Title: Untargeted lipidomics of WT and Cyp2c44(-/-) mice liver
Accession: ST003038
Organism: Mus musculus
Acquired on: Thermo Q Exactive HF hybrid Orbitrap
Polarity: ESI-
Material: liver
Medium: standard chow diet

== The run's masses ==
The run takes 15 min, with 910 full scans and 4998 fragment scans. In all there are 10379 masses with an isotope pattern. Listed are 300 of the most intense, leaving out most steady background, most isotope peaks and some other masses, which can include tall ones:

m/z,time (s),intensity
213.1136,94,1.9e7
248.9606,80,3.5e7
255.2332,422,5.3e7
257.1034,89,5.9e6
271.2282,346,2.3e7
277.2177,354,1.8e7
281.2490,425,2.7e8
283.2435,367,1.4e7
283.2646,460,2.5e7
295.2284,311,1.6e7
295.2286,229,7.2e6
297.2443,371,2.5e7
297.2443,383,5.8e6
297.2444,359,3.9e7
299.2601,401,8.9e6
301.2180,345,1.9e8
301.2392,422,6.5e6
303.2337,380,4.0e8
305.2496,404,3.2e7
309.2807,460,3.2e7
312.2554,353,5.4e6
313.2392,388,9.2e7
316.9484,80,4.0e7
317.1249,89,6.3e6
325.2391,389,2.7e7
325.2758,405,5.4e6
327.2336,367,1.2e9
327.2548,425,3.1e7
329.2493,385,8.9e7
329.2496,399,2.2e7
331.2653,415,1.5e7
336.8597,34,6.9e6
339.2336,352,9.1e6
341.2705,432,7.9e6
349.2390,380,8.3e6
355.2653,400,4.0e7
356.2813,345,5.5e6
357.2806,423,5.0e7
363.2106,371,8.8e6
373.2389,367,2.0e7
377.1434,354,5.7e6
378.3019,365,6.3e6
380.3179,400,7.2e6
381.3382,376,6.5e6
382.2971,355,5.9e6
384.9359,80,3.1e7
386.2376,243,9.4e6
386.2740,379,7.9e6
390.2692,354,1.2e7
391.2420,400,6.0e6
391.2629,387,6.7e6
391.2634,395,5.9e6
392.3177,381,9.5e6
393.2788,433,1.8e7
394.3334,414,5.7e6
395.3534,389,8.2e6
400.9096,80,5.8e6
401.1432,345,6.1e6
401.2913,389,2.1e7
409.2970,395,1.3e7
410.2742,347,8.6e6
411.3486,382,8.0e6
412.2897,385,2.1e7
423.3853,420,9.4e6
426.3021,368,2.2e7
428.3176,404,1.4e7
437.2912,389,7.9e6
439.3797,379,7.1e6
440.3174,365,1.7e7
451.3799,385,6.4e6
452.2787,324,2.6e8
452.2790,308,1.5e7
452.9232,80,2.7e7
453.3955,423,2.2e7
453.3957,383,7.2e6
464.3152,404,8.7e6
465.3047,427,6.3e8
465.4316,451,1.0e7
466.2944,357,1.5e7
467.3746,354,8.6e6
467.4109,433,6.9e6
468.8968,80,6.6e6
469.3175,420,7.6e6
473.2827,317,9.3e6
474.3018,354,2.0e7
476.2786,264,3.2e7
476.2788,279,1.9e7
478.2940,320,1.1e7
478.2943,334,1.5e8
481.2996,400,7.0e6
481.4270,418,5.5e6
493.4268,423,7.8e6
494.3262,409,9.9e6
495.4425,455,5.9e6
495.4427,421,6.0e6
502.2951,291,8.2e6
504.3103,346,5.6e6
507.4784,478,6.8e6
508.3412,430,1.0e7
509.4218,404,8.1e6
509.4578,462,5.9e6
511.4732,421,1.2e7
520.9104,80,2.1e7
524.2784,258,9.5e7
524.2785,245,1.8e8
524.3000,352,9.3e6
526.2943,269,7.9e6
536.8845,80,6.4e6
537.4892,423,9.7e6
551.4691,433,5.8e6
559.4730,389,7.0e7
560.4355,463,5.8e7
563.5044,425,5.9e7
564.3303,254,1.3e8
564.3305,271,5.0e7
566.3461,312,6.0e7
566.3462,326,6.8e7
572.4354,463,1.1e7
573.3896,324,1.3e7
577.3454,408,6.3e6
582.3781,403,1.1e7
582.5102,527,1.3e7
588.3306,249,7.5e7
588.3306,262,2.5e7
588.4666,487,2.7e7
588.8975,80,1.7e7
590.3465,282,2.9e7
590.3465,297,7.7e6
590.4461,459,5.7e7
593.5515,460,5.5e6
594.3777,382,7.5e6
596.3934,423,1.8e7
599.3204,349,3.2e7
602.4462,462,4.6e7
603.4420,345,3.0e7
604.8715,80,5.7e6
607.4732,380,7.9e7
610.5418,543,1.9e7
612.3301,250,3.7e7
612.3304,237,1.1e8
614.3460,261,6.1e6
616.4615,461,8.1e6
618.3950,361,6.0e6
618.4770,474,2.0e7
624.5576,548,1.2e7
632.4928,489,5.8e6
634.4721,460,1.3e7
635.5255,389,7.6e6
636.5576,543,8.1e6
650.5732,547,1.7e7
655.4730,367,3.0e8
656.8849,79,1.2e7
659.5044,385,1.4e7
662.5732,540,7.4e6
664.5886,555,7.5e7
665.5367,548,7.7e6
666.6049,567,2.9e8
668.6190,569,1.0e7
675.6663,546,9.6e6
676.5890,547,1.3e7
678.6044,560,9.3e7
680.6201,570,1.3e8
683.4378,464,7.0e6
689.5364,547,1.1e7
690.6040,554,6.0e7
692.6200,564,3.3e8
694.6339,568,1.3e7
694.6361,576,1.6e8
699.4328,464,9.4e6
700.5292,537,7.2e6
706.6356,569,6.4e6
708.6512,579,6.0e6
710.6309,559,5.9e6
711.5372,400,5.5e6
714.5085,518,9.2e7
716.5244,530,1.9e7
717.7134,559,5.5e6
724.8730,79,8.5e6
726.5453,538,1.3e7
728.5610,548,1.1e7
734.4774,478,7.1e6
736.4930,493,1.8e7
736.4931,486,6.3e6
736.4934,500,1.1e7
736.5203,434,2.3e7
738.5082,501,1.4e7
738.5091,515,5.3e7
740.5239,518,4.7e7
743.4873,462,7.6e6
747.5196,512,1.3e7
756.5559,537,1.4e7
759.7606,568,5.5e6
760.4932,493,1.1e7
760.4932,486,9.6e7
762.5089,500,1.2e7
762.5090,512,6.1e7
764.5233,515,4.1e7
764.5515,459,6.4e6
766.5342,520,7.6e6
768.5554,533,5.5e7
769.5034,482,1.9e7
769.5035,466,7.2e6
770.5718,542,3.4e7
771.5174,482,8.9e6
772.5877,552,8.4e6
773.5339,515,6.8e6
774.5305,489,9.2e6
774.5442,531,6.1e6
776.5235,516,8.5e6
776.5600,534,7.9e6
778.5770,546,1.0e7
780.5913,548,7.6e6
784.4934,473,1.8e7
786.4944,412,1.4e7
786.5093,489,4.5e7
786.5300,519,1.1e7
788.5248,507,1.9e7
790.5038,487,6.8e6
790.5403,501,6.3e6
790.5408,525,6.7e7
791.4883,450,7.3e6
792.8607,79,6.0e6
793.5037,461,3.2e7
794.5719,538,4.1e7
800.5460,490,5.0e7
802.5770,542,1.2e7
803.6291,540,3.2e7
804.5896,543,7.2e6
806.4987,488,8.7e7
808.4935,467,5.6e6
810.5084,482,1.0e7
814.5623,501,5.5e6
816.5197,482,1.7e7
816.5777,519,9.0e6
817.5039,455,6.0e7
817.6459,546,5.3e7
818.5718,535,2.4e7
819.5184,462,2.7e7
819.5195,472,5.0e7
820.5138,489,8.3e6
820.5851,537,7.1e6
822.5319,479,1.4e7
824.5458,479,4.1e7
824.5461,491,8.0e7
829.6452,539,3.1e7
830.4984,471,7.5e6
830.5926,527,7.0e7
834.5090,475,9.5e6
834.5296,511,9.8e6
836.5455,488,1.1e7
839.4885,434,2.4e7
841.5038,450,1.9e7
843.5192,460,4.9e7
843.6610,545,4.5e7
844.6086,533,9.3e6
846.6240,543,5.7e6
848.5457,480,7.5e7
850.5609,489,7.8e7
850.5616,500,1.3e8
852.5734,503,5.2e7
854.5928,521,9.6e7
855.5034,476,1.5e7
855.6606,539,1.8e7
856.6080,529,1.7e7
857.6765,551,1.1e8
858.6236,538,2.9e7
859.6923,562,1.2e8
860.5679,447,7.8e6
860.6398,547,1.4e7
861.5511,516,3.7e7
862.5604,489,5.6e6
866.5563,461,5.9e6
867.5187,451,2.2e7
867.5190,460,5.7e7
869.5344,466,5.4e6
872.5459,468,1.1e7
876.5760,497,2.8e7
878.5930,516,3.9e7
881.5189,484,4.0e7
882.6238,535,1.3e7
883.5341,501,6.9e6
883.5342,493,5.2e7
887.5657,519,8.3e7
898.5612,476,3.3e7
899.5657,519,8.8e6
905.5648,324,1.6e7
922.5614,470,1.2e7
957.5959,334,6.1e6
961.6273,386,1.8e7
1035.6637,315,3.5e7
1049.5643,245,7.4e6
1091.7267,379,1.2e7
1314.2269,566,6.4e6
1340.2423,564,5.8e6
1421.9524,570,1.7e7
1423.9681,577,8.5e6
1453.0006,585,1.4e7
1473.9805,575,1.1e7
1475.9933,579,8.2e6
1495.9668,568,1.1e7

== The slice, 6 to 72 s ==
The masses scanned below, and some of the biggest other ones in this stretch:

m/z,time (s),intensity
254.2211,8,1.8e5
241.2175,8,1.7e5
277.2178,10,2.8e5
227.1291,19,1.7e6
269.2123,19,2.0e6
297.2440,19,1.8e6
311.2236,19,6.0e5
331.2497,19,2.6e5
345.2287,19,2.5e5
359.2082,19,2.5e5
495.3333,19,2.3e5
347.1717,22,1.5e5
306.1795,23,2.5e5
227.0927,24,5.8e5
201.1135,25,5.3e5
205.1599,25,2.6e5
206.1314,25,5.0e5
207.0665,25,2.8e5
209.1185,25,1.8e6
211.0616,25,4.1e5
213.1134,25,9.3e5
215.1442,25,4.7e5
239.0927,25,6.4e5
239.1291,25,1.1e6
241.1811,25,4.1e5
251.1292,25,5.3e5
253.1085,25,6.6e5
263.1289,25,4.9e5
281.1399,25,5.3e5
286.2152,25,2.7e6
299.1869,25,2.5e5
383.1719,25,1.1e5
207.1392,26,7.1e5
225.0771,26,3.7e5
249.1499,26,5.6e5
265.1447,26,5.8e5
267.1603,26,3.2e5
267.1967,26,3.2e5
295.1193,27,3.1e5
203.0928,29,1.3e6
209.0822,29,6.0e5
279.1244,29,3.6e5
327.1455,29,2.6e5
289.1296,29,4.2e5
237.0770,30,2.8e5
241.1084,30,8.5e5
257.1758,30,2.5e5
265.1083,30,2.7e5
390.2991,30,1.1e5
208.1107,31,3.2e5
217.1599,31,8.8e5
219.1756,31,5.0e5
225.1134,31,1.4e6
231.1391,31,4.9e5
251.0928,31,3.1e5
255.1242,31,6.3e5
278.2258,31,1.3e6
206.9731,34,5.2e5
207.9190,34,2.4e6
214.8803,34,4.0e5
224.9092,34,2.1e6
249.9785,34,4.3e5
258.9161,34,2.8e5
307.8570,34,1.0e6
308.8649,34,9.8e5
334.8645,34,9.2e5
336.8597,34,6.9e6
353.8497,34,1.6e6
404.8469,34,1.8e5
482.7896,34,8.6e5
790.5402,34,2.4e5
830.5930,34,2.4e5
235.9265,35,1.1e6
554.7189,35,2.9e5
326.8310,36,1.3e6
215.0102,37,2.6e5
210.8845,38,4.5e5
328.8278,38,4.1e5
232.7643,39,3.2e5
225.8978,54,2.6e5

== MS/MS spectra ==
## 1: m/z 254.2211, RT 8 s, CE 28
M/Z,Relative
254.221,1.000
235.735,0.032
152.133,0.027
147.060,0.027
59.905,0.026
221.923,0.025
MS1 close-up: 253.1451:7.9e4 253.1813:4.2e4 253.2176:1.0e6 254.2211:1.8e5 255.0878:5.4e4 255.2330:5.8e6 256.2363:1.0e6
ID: Best ion formula, uncertain: C16H29O2-. What was isolated is the M+1 isotope of that ion.

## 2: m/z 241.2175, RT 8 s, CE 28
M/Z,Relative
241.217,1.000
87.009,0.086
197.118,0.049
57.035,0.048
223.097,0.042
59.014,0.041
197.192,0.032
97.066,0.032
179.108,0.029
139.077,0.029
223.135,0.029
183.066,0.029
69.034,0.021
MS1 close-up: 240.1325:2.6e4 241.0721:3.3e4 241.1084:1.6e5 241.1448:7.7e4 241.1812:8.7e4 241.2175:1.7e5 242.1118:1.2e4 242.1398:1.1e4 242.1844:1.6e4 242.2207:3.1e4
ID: C15H29O2-; most likely C15H30O2 as [M-H]-. No structure assigned. The spectrum may be mixed.

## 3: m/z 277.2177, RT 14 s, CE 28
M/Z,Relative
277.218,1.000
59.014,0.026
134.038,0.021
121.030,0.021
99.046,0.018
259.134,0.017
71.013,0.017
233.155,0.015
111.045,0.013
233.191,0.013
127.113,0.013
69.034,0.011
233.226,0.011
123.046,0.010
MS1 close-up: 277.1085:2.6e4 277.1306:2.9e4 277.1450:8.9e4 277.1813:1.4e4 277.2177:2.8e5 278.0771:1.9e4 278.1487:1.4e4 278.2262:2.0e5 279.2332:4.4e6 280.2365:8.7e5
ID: C18H29O2-; most likely C18H30O2 as [M-H]-. No structure assigned. (p = 0.84).
Peak formulas, by exact mass:
- 59.014: C2H3O2-
- 69.034: C4H5O-
- 71.013: C3H3O2-
- 99.046: C5H7O2-
- 111.045: C6H7O2-
- 121.030: C7H5O2-
- 123.046: C7H7O2-
- 127.113: C8H15O-
- 233.155: C15H21O2- (C3H8 lost)
- 233.191: C16H25O- (C2H4O lost)
- 277.218: C18H29O2- precursor

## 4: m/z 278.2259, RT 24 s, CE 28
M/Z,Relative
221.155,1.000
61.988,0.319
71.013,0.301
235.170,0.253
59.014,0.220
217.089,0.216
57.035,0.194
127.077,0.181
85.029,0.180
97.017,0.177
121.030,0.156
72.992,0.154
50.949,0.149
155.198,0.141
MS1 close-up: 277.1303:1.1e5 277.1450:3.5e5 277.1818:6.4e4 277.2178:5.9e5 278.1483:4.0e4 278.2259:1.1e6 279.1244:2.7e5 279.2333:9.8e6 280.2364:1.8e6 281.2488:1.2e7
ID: Fragments with one fitting formula: 59.014 C2H3O2-, 57.035 C3H5O-.

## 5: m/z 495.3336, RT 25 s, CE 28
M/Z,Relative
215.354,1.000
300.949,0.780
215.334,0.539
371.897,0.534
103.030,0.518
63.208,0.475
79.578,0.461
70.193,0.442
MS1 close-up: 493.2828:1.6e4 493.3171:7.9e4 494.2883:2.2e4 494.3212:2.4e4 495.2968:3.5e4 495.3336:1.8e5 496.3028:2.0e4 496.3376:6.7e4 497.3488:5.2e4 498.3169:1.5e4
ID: Best ion formula, uncertain: C28H47O7-. This scan alone may not settle the call. Much of the strong signal is not assigned to this ion.

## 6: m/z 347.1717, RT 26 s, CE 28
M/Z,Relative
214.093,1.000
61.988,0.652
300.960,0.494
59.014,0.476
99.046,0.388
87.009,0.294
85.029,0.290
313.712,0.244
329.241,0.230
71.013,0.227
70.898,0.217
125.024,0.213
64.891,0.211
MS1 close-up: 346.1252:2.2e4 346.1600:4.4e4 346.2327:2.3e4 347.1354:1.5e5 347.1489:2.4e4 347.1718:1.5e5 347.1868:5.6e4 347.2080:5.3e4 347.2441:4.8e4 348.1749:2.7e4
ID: Best ion formula, uncertain: C16H27O8-. This scan alone may not settle the call. Much of the strong signal is not assigned to this ion. The spectrum may be mixed.

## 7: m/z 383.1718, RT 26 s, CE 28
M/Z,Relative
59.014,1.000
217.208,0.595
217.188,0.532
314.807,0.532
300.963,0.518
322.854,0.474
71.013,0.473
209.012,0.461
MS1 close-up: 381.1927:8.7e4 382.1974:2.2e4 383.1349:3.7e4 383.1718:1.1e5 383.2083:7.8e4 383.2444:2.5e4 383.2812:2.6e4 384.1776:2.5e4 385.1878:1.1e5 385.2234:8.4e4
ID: Best ion formula, uncertain: C19H27O8-. Much of the strong signal is not assigned to this ion. The spectrum may be mixed.

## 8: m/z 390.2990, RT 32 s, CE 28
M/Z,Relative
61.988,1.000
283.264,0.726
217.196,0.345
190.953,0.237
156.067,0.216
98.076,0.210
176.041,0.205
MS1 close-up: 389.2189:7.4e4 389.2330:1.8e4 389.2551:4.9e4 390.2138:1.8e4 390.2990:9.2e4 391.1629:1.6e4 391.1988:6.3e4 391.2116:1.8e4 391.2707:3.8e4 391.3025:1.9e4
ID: Candidate ion formulas, none certain: C19H40N3O5-, score 0.10. Fragments with one fitting formula: 156.067 C7H10NO3-.

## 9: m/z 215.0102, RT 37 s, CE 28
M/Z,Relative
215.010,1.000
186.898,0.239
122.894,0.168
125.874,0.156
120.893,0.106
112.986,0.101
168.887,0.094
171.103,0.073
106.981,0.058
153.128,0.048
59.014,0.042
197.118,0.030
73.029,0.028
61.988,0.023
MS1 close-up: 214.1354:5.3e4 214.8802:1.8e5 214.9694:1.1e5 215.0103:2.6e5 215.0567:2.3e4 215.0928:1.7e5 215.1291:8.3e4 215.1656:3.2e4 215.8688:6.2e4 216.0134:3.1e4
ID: Fragments with one fitting formula: 59.014 C2H3O2-. The spectrum may be mixed.

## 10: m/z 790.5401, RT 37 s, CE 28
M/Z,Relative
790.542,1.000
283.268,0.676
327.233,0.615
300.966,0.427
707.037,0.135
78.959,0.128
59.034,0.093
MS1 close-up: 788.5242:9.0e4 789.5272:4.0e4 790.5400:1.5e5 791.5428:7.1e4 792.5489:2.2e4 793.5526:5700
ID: Best ion formula, uncertain: C45H77NO8P-. This scan alone may not settle the call.

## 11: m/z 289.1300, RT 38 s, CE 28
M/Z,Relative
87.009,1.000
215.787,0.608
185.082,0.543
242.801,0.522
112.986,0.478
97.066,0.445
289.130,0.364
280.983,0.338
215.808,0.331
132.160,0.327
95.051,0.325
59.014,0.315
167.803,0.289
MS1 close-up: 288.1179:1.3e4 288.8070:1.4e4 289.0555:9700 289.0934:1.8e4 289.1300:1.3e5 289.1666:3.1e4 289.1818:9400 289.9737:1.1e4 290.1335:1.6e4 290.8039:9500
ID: Best ion formula, uncertain: C13H21O7-. This scan alone may not settle the call.

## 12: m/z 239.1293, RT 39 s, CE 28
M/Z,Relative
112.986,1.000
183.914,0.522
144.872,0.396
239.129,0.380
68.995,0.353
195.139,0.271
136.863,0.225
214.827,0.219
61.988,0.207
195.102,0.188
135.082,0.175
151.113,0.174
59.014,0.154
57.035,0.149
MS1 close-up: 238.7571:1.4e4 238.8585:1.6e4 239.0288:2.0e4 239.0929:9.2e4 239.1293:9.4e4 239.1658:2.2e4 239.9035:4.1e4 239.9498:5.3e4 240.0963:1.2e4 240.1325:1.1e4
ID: Best ion formula, uncertain: C13H19O4-. Much of the strong signal is not assigned to this ion. The spectrum may be mixed.

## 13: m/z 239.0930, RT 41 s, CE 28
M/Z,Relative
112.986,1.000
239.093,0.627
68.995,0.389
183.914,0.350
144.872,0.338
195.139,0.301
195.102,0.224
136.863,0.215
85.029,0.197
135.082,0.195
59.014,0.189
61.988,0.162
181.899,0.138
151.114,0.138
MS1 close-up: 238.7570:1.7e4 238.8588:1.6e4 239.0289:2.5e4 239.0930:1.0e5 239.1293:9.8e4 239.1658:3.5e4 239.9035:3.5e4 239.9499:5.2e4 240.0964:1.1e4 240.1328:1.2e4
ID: Composition C12H15O5-; not identified further. This scan alone may not settle the call. Much of the strong signal is not assigned to this ion. The spectrum may be mixed.

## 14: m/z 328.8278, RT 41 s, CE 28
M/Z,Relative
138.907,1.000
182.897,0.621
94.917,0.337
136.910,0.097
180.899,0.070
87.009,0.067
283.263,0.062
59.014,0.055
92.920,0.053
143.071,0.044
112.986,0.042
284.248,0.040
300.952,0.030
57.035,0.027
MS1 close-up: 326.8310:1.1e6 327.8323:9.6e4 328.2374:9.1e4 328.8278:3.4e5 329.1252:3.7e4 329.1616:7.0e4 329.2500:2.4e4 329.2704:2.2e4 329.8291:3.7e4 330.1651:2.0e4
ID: Reads as inorganic or metal-containing ion. (p = 0.80)

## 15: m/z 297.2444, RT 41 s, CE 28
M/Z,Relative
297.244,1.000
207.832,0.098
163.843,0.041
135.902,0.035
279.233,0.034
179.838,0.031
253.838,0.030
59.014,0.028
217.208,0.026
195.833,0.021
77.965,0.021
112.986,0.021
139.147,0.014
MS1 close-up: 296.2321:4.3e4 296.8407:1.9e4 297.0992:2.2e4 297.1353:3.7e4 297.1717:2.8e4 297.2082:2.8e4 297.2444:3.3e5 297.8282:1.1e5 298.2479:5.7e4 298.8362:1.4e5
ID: Best ion formula, uncertain: C18H33O3-.

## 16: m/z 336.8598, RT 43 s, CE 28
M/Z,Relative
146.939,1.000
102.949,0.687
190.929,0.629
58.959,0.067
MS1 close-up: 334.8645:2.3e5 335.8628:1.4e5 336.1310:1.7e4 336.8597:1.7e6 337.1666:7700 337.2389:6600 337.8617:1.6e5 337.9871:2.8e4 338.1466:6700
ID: Reads as inorganic or metal-containing ion. (p = 0.80)

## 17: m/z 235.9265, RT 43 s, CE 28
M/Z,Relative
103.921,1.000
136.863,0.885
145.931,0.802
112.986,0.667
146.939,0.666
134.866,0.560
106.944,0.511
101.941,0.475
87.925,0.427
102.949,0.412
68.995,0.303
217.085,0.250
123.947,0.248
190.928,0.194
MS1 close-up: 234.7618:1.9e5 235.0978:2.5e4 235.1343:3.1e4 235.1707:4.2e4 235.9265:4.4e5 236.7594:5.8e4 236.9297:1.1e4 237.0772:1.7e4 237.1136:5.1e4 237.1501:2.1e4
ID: Reads as inorganic or metal-containing ion. (p = 0.80)

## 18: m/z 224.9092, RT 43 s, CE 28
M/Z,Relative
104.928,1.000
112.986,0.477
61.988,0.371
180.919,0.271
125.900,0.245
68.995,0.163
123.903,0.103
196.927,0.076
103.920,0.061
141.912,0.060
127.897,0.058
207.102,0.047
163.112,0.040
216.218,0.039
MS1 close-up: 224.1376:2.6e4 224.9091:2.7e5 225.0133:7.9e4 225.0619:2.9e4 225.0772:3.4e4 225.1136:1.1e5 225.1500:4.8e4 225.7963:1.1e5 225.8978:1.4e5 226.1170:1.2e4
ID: Reads as inorganic or metal-containing ion. (p = 0.80) The spectrum may be mixed.

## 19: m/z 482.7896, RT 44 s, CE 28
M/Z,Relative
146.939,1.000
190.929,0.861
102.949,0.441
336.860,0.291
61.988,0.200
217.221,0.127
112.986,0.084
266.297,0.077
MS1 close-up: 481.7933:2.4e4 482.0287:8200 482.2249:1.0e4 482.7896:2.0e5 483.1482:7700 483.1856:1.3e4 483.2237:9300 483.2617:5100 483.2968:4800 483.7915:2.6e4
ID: Reads as inorganic or metal-containing ion. (p = 0.80)

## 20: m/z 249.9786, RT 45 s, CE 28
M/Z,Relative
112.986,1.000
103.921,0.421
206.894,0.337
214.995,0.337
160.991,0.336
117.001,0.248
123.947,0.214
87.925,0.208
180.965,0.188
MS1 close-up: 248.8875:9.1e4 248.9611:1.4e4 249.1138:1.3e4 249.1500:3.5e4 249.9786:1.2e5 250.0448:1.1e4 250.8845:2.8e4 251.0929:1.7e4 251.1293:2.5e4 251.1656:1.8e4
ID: Reads as inorganic or metal-containing ion. (p = 0.80)

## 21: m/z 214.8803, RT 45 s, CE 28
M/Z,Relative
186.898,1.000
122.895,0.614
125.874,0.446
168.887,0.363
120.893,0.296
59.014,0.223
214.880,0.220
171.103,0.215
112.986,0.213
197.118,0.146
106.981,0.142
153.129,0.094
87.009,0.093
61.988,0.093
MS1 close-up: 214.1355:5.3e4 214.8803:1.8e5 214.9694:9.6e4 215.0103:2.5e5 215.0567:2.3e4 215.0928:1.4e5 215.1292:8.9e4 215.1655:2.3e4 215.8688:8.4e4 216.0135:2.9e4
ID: Reads as inorganic or metal-containing ion. This scan alone may not settle the call. (p = 0.75) The spectrum may be mixed.

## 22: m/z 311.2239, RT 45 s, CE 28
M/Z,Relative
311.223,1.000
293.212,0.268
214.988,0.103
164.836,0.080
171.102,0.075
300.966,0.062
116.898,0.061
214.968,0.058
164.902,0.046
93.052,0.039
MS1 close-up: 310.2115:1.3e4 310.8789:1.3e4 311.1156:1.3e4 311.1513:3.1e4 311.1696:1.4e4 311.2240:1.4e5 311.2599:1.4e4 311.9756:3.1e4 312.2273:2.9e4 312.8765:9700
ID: Tentatively the lipid FA 18:2;O2 (C18H32O4, [M-H]-).

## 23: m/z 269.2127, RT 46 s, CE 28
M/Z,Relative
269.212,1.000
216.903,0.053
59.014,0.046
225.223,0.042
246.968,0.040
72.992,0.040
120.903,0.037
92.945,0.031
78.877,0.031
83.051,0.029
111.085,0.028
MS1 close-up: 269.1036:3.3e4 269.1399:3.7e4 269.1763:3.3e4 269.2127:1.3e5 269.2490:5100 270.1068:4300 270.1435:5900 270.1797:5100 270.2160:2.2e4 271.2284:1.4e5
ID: Best ion formula, uncertain: C16H29O3-.

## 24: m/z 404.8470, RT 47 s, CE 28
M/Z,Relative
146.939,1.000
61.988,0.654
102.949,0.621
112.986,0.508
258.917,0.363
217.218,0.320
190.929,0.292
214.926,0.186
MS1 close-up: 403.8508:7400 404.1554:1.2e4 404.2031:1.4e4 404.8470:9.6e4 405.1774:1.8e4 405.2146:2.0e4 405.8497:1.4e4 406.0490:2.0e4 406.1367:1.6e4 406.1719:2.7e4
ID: Reads as inorganic or metal-containing ion. (p = 0.80)

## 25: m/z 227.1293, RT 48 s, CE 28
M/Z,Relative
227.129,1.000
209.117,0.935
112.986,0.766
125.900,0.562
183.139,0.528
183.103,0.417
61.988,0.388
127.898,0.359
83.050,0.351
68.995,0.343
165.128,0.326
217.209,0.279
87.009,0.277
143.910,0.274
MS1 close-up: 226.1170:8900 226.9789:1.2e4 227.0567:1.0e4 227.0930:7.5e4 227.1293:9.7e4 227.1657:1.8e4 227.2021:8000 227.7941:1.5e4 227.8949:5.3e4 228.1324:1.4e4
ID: Composition C12H19O4-; not identified further. The spectrum may be mixed.

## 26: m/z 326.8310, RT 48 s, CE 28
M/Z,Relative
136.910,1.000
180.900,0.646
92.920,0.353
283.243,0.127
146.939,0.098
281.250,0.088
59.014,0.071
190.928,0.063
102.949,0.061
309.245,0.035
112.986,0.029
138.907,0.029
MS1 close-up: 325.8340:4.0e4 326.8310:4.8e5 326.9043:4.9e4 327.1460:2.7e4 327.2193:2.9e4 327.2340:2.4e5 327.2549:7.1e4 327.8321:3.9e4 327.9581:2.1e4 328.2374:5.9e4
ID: Reads as inorganic or metal-containing ion. (p = 0.80) The spectrum may be mixed.

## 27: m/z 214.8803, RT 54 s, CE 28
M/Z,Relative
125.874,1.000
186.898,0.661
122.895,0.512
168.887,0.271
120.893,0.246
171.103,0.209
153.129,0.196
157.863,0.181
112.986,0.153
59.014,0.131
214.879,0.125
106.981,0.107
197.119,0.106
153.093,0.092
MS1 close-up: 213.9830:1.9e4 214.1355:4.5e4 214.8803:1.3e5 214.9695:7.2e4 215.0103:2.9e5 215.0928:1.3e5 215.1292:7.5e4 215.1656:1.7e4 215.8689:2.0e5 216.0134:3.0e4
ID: Reads as inorganic or metal-containing ion. This scan alone may not settle the call. (p = 0.77) The spectrum may be mixed.

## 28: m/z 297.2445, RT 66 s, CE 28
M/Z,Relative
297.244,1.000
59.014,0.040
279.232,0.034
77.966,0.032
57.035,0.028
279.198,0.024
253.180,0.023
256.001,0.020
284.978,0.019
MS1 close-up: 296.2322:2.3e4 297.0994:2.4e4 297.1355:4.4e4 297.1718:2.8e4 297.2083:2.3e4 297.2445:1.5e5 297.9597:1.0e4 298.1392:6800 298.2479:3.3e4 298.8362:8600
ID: Best ion formula, uncertain: C18H33O3-.

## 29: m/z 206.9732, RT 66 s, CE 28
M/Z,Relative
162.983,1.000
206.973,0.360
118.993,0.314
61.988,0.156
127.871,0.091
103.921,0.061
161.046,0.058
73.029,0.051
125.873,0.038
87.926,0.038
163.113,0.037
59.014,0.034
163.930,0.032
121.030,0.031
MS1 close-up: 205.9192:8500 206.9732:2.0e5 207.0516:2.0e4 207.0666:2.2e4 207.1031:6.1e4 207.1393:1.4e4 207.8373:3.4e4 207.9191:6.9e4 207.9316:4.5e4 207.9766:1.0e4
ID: Reads as inorganic or metal-containing ion. (p = 0.80)

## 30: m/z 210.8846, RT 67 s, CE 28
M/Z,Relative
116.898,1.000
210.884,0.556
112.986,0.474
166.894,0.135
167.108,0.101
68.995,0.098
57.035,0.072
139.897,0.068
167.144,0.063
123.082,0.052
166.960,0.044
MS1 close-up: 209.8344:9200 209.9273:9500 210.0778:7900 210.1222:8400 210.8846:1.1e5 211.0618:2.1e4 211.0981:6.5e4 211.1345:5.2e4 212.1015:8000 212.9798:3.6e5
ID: Reads as inorganic or metal-containing ion. (p = 0.80) The spectrum may be mixed.

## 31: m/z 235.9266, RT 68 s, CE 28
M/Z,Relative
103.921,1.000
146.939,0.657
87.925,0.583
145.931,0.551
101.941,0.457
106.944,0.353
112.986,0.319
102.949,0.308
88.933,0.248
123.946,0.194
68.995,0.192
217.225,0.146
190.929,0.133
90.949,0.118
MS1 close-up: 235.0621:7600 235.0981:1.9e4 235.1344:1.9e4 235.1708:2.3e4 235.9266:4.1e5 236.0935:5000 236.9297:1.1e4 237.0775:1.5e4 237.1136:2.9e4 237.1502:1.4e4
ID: Reads as inorganic or metal-containing ion. (p = 0.80)

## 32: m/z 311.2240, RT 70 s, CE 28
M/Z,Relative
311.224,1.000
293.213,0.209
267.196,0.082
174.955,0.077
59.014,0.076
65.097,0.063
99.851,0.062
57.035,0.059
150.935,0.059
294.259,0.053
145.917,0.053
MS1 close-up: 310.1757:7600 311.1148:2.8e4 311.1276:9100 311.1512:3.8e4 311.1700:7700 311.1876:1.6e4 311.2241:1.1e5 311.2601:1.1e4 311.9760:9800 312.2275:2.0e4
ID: C18H31O4-; most likely C18H32O4 as [M-H]-. No structure assigned. (p = 0.74) The spectrum may be mixed.
Peak formulas, by exact mass:
- 57.035: C3H5O-
- 59.014: C2H3O2-
- 267.196: C16H27O3- (C2H4O lost)
- 293.213: C18H29O3- (H2O lost)
- 311.224: C18H31O4- precursor

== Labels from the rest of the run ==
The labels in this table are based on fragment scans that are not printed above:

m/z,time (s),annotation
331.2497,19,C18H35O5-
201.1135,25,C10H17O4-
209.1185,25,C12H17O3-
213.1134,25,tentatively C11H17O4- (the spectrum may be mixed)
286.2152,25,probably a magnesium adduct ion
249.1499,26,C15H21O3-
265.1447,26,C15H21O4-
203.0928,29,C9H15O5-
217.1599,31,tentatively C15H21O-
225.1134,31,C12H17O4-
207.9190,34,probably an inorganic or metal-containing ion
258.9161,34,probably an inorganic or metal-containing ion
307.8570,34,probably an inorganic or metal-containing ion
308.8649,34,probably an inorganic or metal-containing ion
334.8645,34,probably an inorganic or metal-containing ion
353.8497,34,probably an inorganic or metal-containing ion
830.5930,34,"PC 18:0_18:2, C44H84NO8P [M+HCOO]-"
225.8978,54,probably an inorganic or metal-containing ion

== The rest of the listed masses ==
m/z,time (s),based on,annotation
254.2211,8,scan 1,perhaps an isotope peak of C16H29O2-
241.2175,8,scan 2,probably C15H30O2 [M-H]- (the spectrum may be mixed)
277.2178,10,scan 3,probably C18H30O2 [M-H]-
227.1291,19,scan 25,probably C12H19O4- (the spectrum may be mixed)
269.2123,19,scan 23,tentatively C16H29O3-
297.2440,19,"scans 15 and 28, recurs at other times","tentatively C18H33O3- (perhaps background, or a peak's tail)"
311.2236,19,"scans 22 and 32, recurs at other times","tentatively FA 18:2;O2, C18H32O4 [M-H]- (perhaps background, or a peak's tail)"
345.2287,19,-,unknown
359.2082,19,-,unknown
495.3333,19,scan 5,tentatively C28H47O7- (the spectrum may be mixed)
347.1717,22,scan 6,tentatively C16H27O8- (the spectrum may be mixed)
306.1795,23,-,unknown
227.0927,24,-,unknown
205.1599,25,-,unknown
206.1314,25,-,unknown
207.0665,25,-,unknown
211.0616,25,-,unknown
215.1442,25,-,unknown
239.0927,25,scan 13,probably C12H15O5- (the spectrum may be mixed)
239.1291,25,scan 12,tentatively C13H19O4- (the spectrum may be mixed)
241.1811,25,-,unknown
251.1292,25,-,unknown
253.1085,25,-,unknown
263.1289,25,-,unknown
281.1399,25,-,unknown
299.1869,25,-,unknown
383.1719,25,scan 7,tentatively C19H27O8- (the spectrum may be mixed)
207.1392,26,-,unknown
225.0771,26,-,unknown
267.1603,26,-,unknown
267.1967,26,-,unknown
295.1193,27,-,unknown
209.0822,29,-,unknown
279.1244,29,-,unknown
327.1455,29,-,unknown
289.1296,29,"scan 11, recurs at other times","tentatively C13H21O7- (perhaps background, or a peak's tail)"
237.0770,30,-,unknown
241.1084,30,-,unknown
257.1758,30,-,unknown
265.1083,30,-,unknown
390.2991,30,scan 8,unknown
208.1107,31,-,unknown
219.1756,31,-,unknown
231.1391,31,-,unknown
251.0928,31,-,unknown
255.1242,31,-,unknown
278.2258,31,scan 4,unknown
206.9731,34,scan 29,probably an inorganic or metal-containing ion
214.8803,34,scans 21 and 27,probably an inorganic or metal-containing ion
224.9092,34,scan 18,probably an inorganic or metal-containing ion
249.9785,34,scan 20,probably an inorganic or metal-containing ion
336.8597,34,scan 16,probably an inorganic or metal-containing ion
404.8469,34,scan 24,probably an inorganic or metal-containing ion
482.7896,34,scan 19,probably an inorganic or metal-containing ion
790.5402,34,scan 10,tentatively C45H77NO8P-
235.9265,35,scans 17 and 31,probably an inorganic or metal-containing ion
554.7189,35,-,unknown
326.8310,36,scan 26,probably an inorganic or metal-containing ion
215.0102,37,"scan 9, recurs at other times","unknown (perhaps background, or a peak's tail)"
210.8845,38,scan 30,probably an inorganic or metal-containing ion
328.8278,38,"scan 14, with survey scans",probably an isotope peak of 326.8310
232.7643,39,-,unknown